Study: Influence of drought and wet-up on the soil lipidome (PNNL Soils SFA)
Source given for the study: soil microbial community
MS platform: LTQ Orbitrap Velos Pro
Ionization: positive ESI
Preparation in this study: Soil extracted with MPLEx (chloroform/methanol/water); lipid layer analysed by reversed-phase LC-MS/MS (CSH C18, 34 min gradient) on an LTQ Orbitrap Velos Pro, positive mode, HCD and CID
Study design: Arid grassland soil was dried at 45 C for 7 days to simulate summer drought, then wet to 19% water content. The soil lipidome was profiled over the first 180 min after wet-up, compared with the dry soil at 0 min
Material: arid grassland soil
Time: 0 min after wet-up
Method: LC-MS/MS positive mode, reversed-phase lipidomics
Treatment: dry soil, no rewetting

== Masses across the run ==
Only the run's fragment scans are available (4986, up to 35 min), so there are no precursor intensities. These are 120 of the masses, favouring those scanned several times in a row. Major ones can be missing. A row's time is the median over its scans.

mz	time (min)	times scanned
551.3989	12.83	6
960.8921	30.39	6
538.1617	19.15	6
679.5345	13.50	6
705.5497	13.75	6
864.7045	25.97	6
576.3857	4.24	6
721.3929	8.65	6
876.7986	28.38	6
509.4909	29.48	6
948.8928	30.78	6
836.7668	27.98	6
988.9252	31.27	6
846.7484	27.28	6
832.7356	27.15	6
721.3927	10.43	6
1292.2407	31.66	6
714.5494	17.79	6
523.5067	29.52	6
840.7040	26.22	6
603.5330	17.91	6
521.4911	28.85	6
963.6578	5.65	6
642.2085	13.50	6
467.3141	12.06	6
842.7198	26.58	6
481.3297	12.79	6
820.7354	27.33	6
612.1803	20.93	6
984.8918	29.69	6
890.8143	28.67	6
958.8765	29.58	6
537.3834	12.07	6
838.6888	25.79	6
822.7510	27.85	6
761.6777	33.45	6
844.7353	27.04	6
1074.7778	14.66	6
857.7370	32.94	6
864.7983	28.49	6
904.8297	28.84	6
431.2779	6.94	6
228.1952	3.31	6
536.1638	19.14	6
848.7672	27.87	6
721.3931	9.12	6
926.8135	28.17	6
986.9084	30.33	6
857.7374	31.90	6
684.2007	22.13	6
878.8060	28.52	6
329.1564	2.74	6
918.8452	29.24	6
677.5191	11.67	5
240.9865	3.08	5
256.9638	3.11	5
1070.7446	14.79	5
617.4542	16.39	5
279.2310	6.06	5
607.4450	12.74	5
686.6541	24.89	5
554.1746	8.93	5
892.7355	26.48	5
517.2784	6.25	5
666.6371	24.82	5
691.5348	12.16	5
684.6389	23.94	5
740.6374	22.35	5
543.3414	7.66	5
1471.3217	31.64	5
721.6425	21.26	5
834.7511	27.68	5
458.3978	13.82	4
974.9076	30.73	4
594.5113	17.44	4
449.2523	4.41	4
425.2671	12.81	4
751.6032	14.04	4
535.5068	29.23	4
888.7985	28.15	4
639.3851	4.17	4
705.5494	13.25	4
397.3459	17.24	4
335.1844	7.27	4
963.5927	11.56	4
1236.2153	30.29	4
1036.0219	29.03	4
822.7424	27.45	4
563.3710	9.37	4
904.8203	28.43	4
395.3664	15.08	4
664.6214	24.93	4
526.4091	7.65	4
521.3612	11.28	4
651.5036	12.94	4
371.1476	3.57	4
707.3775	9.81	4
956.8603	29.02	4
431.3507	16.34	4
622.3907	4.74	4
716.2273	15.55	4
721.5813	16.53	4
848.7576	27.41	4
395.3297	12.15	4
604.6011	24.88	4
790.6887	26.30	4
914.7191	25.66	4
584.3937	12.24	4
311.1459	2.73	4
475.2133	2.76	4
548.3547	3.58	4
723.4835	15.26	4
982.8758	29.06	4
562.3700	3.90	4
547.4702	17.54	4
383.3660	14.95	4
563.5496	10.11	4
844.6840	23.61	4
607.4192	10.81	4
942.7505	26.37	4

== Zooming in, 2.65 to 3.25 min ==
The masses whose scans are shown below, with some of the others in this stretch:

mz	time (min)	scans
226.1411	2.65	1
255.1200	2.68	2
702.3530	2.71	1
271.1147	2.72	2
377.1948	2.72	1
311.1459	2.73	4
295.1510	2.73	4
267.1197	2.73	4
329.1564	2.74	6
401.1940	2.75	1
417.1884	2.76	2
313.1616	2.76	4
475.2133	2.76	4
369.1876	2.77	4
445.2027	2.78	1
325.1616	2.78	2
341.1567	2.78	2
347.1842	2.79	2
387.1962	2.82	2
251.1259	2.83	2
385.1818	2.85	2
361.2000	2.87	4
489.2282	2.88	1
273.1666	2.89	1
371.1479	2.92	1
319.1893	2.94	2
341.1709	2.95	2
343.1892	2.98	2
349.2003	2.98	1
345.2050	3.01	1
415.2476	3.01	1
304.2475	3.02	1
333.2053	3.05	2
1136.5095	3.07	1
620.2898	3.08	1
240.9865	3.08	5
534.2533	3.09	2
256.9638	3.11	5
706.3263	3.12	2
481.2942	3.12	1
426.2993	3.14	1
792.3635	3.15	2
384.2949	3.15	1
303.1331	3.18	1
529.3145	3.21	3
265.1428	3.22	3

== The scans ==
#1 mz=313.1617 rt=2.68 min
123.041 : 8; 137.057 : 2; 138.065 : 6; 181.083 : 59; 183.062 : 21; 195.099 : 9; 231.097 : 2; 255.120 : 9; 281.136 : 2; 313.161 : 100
Fragments: 255.120 C11H20NaO5+, 195.099 C9H16NaO3+, 183.062 C7H12NaO4+, 181.083 C8H14NaO3+. Likely formula C14H26O6 ([M+Na]+, ion C14H26NaO6+).

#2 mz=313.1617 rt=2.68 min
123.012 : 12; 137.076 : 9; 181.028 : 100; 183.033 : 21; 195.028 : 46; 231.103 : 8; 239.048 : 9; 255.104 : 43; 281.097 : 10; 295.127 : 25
Ion formula probably C14H26NaO6+. A better scan would help confirm this. Some main peaks are unassigned, so the spectrum may be mixed.

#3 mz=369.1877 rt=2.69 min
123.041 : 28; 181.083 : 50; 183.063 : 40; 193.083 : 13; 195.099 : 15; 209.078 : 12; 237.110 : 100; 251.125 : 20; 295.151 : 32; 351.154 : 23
Tentative formulas, best first: C17H30NaO7+ 0.15. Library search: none.

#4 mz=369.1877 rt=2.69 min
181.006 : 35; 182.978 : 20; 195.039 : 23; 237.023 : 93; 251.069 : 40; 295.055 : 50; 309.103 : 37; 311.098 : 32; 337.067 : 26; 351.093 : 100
Ion formula probably C17H30NaO7+. A better scan would help confirm this. Some main peaks are unassigned, so the spectrum may be mixed.

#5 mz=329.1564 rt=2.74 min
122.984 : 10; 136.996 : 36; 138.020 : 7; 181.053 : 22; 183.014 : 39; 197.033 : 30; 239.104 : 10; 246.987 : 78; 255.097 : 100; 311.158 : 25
Ion formula probably C14H26NaO7+. This ion alone may not settle the call. Some main peaks are unassigned, so the spectrum may be mixed.

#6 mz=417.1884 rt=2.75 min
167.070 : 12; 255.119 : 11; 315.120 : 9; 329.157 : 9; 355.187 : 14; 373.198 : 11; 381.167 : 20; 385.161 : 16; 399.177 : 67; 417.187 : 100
Losses from the precursor: H2O to 399.177, 2 H2O to 381.167, CO2 to 373.198. Tentative formulas, best first: C21H30NaO7+ 0.38. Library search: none.

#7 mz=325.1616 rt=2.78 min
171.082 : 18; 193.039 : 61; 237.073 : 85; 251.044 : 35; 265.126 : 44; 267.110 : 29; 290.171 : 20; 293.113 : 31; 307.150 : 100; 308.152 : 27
Losses from the precursor: H2O to 307.150. Ion formula probably C15H26NaO6+. This spectrum alone may not be enough to confirm it. Some main peaks are unassigned, so the spectrum may be mixed.

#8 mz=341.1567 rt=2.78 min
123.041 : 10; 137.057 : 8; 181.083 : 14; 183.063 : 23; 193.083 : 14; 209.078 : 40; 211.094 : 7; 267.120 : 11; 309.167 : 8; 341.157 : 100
No confident formula. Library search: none.

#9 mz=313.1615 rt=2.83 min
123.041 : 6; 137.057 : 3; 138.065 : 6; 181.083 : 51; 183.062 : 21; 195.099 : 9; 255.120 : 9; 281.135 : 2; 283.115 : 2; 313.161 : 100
Likely formula C14H26O6 ([M+Na]+, ion C14H26NaO6+).

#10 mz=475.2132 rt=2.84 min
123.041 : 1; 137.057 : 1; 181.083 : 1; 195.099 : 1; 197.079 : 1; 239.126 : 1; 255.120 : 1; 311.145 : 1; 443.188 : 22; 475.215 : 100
Losses from the precursor: CH4O to 443.188. Tentative formulas, best first: C20H36NaO11+ 0.63. Top candidate: [M+Na]+ of C20H36O11. If C20H36NaO11+: assigned ions: 443.188 C19H32NaO10+, 311.145 C14H24NaO6+, 123.041 C5H8NaO2+. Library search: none.

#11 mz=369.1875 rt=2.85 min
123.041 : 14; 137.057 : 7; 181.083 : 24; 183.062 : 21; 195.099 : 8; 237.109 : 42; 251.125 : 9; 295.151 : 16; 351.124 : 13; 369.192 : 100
No confident formula. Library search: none.

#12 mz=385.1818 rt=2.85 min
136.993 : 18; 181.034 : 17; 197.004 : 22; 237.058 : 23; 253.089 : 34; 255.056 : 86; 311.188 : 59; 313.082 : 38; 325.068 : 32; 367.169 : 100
Ion formula probably C17H30NaO8+. A better scan would help confirm this. Some main peaks are unassigned, so the spectrum may be mixed.

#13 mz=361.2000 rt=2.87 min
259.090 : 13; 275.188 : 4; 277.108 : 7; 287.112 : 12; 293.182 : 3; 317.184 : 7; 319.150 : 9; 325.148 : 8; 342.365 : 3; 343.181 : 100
Ion formula C21H29O5+; adduct and structure open. A better scan would help confirm this. Some main peaks are unassigned, so the spectrum may be mixed.

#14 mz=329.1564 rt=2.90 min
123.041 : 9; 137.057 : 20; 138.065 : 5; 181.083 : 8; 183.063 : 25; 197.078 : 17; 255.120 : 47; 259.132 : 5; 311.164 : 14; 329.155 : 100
Ion formula probably C14H26NaO7+. This ion alone may not settle the call.

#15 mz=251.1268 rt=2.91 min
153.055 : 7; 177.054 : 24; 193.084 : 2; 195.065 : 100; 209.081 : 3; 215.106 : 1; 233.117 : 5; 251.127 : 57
Losses from the precursor: C4H8 to 195.065. Ion formula probably C14H19O4+. A better scan would help confirm this.

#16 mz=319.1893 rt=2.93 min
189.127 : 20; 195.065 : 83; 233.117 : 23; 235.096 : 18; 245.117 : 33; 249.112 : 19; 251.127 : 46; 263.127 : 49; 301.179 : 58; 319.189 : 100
Assigned ions: 301.179 C19H25O3+, 263.127 C15H19O4+, 251.127 C14H19O4+, 245.117 C15H17O3+, 233.117 C14H17O3+, 195.065 C10H11O4+. Ion formula C19H27O4+; adduct and structure open.

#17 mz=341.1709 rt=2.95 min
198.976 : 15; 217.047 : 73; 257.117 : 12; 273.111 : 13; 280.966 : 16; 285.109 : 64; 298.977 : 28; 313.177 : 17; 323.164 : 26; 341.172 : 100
Losses from the precursor: CO to 313.177, C4H8 to 285.109. Tentatively Cohulupone, CC(C)=CCC1(CC=C(C)C)C(=O)C(=O)C(C(=O)C(C)C)C1=O (C19H26O4, [M+Na]+). This ion alone may not settle the call.

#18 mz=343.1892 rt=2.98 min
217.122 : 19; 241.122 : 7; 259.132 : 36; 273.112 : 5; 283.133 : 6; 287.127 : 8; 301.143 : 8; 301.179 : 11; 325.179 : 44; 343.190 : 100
Fragments: 325.179 C21H25O3+, 301.179 C19H25O3+, 301.143 C18H21O4+, 287.127 C17H19O4+, 259.132 C16H19O3+, 217.122 C14H17O2+. Ion formula C21H27O4+; adduct and structure open.

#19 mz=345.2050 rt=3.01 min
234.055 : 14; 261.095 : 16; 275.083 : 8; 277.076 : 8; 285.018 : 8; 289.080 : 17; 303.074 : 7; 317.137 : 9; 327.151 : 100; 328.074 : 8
Ion formula C21H29O4+; adduct and structure open. A better scan would help confirm this. Some main peaks are unassigned, so the spectrum may be mixed.

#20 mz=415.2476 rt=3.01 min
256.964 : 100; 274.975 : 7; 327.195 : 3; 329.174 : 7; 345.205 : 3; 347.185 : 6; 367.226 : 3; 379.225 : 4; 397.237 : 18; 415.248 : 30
Losses from the precursor: H2O to 397.237. Assigned ions: 397.237 C25H33O4+, 379.225 C25H31O3+, 347.185 C20H27O5+, 329.174 C20H25O4+. Likely formula C25H34O5 ([M+H]+, ion C25H35O5+). Some main peaks are unassigned, so the spectrum may be mixed.

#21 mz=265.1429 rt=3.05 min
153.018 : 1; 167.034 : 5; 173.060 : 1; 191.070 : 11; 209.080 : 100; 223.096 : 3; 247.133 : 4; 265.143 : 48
Fragments: 209.080 C11H13O4+, 191.070 C11H11O3+, 167.034 C8H7O4+. Ion formula C15H21O4+; adduct and structure open.

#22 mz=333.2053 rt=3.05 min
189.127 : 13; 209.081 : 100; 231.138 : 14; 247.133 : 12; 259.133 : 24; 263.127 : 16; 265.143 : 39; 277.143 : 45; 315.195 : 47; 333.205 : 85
Peaks explained: 315.195 C20H27O3+, 277.143 C16H21O4+, 265.143 C15H21O4+, 209.081 C11H13O4+. Ion formula C20H29O4+; adduct and structure open.

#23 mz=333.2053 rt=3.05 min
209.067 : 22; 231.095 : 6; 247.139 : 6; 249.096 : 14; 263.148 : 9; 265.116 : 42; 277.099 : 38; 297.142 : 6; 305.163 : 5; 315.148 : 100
Ion formula C20H29O4+; adduct and structure open. A better scan would help confirm this. Some main peaks are unassigned, so the spectrum may be mixed.

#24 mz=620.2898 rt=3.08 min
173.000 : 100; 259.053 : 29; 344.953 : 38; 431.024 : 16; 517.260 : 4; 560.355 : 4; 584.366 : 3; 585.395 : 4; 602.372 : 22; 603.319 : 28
Ion formula probably C28H46NO14+. A better scan would help confirm this. Some main peaks are unassigned, so the spectrum may be mixed.

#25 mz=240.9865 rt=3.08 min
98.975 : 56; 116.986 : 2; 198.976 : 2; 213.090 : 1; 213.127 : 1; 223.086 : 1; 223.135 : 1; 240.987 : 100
Likely inorganic or metal-containing ion.

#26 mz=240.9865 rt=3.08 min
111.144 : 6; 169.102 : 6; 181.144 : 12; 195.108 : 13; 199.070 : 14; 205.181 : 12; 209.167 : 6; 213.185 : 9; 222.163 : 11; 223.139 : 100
Likely inorganic or metal-containing ion. A better scan would help confirm this.

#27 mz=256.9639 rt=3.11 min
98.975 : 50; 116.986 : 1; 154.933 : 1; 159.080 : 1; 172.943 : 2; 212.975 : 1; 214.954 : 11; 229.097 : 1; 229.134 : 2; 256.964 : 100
Likely inorganic or metal-containing ion.

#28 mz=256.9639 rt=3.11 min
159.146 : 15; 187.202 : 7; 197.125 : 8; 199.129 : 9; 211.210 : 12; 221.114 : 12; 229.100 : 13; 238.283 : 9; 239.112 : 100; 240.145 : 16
Likely inorganic or metal-containing ion. A better scan would help confirm this.

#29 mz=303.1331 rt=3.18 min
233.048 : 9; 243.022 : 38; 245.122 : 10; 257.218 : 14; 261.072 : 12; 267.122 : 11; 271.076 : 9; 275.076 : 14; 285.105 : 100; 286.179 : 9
Ion formula probably C16H19N2O4+. A better scan would help confirm this. Some main peaks are unassigned, so the spectrum may be mixed.

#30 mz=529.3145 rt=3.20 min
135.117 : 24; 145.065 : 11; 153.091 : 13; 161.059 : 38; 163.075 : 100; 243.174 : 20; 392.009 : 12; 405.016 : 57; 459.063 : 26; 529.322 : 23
Low-mass fragments fit 135.117 C10H15+. No confident formula. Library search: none.

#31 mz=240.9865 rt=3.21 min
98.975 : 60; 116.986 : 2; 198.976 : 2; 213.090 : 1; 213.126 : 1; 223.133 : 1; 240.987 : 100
Likely inorganic or metal-containing ion.

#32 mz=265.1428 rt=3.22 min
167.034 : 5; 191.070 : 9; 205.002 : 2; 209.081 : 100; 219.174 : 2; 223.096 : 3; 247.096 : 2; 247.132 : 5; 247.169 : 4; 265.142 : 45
Fragment formulas: 247.132 C15H19O3+, 209.081 C11H13O4+, 191.070 C11H11O3+, 167.034 C8H7O4+. Ion formula C15H21O4+; adduct and structure open.

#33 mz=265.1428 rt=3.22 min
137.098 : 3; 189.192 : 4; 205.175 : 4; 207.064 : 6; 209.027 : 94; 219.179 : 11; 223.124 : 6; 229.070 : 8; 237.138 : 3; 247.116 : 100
Ion formula C15H21O4+; adduct and structure open. A better scan would help confirm this. Some main peaks are unassigned, so the spectrum may be mixed.

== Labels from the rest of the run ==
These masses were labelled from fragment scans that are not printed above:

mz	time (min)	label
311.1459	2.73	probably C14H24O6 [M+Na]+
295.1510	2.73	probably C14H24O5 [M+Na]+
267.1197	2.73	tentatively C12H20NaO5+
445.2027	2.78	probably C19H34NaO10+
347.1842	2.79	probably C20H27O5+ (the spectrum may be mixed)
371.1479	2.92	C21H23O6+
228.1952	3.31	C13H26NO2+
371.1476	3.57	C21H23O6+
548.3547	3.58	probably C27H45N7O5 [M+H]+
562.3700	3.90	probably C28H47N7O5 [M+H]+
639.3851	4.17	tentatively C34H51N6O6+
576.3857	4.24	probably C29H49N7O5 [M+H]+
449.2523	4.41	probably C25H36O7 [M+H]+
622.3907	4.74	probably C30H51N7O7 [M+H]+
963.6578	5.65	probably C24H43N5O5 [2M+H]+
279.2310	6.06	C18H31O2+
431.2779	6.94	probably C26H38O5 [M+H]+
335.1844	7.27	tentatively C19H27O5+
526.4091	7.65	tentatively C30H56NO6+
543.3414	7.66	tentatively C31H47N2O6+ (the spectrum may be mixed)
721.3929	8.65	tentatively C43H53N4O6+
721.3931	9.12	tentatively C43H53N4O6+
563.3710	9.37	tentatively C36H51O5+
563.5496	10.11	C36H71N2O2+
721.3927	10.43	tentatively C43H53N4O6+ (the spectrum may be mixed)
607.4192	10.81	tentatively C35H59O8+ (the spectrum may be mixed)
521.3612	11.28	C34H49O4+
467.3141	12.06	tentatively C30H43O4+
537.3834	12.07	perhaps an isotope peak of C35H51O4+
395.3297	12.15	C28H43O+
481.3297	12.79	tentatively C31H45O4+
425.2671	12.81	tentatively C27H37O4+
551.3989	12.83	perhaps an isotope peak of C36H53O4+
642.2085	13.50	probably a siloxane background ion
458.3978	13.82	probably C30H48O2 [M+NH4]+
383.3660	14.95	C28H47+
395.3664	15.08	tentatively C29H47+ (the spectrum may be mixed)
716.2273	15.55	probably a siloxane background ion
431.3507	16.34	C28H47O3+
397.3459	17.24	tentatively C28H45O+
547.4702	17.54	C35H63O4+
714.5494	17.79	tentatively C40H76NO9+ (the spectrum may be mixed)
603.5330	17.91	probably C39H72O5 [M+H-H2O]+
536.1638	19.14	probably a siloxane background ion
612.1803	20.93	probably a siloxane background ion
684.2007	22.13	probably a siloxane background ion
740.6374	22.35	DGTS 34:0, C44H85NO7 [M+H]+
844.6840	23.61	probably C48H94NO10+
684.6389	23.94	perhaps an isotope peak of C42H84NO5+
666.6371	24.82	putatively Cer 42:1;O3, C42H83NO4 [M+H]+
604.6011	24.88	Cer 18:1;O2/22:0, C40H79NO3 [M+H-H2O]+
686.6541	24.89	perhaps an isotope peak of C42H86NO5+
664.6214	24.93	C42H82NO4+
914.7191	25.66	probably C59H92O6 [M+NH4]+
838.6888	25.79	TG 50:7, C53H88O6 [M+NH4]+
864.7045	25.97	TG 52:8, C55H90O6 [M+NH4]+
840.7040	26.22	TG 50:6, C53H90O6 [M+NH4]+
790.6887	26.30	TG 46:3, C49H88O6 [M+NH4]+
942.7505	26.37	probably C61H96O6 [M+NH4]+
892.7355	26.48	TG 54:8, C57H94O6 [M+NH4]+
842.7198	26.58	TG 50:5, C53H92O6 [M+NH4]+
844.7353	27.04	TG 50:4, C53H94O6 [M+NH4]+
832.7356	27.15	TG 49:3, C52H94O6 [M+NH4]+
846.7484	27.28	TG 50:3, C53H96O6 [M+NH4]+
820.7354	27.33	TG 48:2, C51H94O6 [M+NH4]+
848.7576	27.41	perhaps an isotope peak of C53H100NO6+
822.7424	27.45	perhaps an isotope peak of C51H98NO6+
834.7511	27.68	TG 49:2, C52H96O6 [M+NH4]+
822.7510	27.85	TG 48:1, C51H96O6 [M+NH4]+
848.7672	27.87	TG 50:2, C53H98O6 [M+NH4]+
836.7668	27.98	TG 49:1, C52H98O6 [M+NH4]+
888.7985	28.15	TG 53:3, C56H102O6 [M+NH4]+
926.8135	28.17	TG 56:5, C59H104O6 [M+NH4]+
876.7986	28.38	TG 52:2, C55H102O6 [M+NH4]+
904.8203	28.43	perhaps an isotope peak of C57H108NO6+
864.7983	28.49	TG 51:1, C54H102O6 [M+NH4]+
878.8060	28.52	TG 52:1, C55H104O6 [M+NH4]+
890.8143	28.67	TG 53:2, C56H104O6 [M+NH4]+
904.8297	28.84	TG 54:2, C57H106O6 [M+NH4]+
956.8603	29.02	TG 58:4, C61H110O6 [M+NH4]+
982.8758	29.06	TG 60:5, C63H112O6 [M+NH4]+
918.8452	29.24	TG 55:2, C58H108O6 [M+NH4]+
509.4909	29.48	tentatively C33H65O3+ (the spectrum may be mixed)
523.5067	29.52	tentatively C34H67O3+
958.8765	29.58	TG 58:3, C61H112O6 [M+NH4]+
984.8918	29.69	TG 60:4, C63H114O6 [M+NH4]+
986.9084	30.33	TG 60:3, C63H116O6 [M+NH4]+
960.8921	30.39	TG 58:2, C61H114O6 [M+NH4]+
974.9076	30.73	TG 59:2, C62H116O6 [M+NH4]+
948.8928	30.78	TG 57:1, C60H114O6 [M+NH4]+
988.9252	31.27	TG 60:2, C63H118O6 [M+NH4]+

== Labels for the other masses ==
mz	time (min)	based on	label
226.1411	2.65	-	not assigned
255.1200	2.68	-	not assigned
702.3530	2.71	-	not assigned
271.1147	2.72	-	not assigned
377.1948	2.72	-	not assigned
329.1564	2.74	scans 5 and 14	tentatively C14H26NaO7+ (the spectrum may be mixed)
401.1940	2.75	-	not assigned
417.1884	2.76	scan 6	not assigned
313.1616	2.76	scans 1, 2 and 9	probably C14H26O6 [M+Na]+
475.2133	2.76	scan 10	not assigned
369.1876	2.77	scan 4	tentatively C17H30NaO7+ (the spectrum may be mixed)
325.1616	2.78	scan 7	tentatively C15H26NaO6+ (the spectrum may be mixed)
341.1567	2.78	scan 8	not assigned
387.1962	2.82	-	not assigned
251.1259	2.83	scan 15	tentatively C14H19O4+
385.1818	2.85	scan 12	tentatively C17H30NaO8+ (the spectrum may be mixed)
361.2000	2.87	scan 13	probably C21H29O5+ (the spectrum may be mixed)
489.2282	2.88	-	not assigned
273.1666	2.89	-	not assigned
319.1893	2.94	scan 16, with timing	probably [M+H]+ of the molecule that gives 341.1709 (tentatively Cohulupone)
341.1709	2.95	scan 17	tentatively Cohulupone, C19H26O4 [M+Na]+
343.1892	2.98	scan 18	C21H27O4+
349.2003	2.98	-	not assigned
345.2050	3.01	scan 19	probably C21H29O4+ (the spectrum may be mixed)
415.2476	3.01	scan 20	probably C25H34O5 [M+H]+ (the spectrum may be mixed)
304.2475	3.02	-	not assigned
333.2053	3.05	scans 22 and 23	C20H29O4+
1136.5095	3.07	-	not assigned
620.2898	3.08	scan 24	tentatively C28H46NO14+ (the spectrum may be mixed)
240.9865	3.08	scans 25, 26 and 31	probably an inorganic or metal-containing ion
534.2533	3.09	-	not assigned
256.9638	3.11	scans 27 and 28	probably an inorganic or metal-containing ion
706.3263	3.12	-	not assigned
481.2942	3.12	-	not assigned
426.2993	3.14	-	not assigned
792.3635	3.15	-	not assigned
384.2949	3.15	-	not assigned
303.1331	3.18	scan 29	tentatively C16H19N2O4+ (the spectrum may be mixed)
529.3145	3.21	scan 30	not assigned
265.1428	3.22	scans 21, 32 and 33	C15H21O4+
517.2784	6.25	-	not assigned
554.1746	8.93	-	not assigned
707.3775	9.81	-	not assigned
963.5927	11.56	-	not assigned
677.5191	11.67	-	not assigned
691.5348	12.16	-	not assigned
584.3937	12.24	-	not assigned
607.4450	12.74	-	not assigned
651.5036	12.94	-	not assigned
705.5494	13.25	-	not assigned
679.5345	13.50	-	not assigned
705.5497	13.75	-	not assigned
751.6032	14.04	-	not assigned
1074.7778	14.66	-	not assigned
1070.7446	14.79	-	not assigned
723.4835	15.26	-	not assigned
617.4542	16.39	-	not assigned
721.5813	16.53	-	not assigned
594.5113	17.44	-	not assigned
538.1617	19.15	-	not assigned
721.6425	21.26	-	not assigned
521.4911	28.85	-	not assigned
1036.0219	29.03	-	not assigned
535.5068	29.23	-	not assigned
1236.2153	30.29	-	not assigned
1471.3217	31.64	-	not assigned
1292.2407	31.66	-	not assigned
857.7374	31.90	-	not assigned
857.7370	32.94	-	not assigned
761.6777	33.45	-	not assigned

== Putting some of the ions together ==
- At 2.95 min, 2 masses probably come from one molecule, tentatively Cohulupone (C19H26O4): 341.1709 [M+Na]+ and 319.1893 [M+H]+.